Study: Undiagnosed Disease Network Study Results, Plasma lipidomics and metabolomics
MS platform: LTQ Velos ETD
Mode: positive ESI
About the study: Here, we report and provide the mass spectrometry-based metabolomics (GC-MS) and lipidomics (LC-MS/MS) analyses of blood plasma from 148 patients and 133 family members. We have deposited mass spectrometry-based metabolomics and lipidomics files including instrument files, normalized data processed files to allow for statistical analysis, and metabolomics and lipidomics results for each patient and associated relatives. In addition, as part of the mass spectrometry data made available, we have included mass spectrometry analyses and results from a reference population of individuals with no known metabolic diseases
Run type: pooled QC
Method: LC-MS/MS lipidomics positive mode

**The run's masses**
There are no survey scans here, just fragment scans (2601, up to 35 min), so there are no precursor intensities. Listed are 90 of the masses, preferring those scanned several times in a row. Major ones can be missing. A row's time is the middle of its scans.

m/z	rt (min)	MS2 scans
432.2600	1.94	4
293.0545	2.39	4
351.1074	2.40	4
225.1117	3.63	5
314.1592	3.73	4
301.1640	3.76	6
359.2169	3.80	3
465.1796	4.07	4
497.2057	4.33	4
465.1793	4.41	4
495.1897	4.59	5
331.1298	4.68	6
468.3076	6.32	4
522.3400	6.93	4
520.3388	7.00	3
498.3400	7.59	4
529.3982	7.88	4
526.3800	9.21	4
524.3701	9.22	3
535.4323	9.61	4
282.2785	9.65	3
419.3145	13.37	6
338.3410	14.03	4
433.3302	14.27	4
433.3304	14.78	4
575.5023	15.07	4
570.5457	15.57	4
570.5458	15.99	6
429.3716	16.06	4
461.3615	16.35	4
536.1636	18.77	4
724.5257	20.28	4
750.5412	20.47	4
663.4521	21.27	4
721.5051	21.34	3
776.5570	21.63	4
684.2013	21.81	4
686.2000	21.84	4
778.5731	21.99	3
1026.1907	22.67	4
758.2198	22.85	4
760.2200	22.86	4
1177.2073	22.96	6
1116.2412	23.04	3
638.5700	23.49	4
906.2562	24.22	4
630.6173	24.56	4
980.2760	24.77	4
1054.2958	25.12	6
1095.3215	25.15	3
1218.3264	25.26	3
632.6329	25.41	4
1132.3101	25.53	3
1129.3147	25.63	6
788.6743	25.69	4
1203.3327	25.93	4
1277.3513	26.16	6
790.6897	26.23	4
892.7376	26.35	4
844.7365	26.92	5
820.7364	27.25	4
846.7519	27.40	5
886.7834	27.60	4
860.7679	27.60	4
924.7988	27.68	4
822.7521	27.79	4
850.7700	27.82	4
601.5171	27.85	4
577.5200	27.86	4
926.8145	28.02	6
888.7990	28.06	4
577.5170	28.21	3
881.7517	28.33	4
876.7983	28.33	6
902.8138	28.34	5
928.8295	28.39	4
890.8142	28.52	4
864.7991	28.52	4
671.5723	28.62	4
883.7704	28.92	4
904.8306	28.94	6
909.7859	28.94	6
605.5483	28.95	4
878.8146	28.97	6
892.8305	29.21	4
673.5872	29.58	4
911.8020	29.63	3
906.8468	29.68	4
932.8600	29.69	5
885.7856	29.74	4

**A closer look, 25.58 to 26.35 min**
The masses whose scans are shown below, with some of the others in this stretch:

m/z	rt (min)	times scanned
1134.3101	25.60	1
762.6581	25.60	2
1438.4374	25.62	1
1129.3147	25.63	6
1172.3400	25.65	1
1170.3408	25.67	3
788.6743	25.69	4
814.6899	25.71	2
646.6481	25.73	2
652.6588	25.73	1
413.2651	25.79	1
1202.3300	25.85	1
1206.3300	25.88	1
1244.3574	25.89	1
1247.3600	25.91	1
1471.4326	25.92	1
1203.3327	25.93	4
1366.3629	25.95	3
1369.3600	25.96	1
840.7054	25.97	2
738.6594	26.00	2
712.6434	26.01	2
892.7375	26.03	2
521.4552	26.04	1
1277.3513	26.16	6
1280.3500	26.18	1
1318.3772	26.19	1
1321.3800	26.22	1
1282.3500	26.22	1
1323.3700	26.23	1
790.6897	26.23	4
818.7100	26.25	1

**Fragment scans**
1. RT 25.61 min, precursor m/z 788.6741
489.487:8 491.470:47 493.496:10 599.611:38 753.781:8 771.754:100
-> Best ion formula, uncertain: C49H90NO6+. A better scan would help confirm this. Much of the strong signal is not assigned to this ion.

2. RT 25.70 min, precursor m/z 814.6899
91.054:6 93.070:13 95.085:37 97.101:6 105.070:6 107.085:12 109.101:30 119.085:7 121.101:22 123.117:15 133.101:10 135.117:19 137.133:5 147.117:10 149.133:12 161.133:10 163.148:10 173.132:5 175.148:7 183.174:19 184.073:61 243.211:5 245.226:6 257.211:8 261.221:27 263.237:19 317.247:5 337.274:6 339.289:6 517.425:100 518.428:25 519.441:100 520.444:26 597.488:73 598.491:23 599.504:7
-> Level 3: TG 48:5 | C51H88O6 | [M+NH4]+.
Peaks: 91.054 C7H7+; 93.070 C7H9+; 95.085 C7H11+; 97.101 C7H13+; 105.070 C8H9+; 107.085 C8H11+; 109.101 C8H13+; 119.085 C9H11+; 121.101 C9H13+; 123.117 C9H15+; 133.101 C10H13+; 135.117 C10H15+; 137.133 C10H17+; 147.117 C11H15+; 149.133 C11H17+; 161.133 C12H17+; 163.148 C12H19+; 173.132 C13H17+; 175.148 C13H19+; 183.174 C12H23O+; 243.211 C18H27+; 245.226 C18H29+; 257.211 C15H29O3+; 261.221 C18H29O+; 263.237 C18H31O+; 317.247 C21H33O2+; 337.274 C21H37O3+; 339.289 C21H39O3+; 517.425 C33H57O4+; 519.441 C33H59O4+; 597.488 C39H65O4+; 599.504 C39H67O4+

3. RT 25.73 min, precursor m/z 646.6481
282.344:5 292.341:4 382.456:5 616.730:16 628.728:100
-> Reads as inorganic or metal-containing ion. Confidence 0.80.

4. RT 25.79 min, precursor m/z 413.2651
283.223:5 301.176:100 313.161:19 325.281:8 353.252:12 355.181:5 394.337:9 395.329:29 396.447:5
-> Best ion formula, uncertain: C24H38NaO4+. A better scan would help confirm this. Confidence 0.88.
Peaks: 283.223 C15H32NaO3+ loss of C9H6O; 301.176 C17H26NaO3+ loss of C7H12O

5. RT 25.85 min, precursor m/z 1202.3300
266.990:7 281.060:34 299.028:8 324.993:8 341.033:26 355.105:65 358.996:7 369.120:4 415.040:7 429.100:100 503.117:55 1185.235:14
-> Reads as siloxane background ion. A better scan would help confirm this. Confidence 0.93.

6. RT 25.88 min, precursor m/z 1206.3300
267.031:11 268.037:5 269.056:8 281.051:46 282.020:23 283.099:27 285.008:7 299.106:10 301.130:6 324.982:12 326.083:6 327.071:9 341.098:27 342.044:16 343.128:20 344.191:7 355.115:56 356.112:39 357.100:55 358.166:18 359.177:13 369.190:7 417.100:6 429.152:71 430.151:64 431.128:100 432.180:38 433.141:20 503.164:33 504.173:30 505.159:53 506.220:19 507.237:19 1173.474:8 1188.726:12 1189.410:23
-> Reads as siloxane background ion. A better scan would help confirm this. Confidence 0.93.

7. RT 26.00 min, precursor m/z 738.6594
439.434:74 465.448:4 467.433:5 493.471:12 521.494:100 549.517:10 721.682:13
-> Composition C45H88NO6+; not identified further. A better scan would help confirm this.

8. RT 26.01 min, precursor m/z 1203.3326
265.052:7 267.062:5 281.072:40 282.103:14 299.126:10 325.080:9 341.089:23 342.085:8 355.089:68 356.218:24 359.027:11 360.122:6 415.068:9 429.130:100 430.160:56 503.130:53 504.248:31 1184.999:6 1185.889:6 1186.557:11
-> Reads as siloxane background ion. A better scan would help confirm this. Confidence 0.93.

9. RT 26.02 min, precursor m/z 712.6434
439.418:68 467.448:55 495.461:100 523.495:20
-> Best ion formula, uncertain: C43H86NO6+. A better scan would help confirm this.

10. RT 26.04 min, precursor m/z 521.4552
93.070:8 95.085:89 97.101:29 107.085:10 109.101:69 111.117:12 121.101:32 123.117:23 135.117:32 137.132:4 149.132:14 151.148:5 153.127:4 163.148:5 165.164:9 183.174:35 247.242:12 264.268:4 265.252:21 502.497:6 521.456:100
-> Composition C33H61O4+; not identified further. Confidence 1.00. Likely class: Glycerolipids.
Peaks: 93.070 C7H9+; 95.085 C7H11+; 97.101 C7H13+; 107.085 C8H11+; 109.101 C8H13+; 111.117 C8H15+; 121.101 C9H13+; 123.117 C9H15+; 135.117 C10H15+; 137.132 C10H17+; 149.132 C11H17+; 151.148 C11H19+; 153.127 C10H17O+; 163.148 C12H19+; 165.164 C12H21+; 183.174 C12H23O+; 247.242 C18H31+; 265.252 C18H33O+; 521.456 C33H61O4+ precursor

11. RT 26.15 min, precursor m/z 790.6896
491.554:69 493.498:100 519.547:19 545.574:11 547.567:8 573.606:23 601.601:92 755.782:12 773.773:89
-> Best ion formula, uncertain: C49H92NO6+.

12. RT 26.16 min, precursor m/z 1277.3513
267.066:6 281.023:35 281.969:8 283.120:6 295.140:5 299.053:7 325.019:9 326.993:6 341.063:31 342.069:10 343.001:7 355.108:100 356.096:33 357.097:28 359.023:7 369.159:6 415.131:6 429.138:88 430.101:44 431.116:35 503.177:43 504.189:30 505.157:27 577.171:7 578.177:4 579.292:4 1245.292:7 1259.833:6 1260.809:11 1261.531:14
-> Reads as siloxane background ion. A better scan would help confirm this. Confidence 0.93.

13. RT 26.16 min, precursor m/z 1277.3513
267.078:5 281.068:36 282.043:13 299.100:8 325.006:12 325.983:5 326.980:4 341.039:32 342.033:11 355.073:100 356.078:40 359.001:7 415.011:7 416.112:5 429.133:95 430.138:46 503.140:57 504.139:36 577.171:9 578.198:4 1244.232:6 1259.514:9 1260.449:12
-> Reads as siloxane background ion. A better scan would help confirm this. Confidence 0.93.

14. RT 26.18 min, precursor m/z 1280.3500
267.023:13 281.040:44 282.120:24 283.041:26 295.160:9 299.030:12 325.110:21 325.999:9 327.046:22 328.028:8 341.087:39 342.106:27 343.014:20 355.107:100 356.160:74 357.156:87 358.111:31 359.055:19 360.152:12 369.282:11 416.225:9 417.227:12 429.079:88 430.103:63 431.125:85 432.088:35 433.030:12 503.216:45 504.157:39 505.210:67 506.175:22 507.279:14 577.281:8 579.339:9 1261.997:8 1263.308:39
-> Reads as siloxane background ion. A better scan would help confirm this. Confidence 0.93.

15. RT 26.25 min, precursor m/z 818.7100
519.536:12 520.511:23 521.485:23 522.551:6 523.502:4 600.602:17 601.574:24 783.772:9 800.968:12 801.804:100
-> Best ion formula, uncertain: C51H94NO6+. The selected precursor is its M+2 isotope peak.

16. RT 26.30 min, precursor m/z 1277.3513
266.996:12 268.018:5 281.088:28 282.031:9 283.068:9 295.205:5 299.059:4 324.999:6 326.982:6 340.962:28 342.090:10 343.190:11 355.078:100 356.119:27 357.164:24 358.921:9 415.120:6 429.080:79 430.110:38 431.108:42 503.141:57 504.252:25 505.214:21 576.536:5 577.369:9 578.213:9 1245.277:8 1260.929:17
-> Reads as siloxane background ion. A better scan would help confirm this. Confidence 0.93.

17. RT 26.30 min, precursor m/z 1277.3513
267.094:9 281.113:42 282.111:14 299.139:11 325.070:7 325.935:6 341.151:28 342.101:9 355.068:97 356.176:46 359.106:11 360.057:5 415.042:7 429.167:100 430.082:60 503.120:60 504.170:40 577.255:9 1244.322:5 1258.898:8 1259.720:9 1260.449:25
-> Reads as siloxane background ion. A better scan would help confirm this. Confidence 0.93.

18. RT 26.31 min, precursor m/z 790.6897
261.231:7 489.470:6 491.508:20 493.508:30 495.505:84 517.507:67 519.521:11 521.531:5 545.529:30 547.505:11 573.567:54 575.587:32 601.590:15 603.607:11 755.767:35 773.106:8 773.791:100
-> Best ion formula, uncertain: C49H92NO6+. A better scan would help confirm this.

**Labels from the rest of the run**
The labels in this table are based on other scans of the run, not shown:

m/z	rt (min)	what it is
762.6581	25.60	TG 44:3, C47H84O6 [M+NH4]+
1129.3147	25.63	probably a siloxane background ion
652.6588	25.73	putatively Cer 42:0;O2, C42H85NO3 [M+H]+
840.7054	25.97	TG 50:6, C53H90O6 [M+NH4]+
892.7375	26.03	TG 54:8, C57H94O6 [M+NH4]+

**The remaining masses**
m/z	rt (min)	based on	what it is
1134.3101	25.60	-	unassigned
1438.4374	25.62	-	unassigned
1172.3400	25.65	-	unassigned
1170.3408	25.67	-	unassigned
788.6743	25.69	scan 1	tentatively C49H90NO6+ (the spectrum may be mixed)
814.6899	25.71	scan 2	TG 48:5, C51H88O6 [M+NH4]+
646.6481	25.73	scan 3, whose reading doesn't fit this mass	unassigned
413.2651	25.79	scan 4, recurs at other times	tentatively C24H38NaO4+ (perhaps background, or a peak's tail)
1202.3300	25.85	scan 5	probably a siloxane background ion
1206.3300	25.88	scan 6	probably a siloxane background ion
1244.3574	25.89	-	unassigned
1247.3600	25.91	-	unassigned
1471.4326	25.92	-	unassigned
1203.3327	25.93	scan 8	probably a siloxane background ion
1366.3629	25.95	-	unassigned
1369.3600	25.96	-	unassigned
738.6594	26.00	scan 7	probably C45H88NO6+
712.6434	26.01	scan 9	tentatively C43H86NO6+
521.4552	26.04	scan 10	C33H61O4+
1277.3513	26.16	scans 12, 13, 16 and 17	probably a siloxane background ion
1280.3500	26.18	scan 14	probably a siloxane background ion
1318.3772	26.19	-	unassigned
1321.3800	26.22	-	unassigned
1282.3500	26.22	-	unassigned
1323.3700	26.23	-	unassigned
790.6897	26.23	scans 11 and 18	tentatively C49H92NO6+
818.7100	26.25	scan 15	perhaps an isotope peak of C51H94NO6+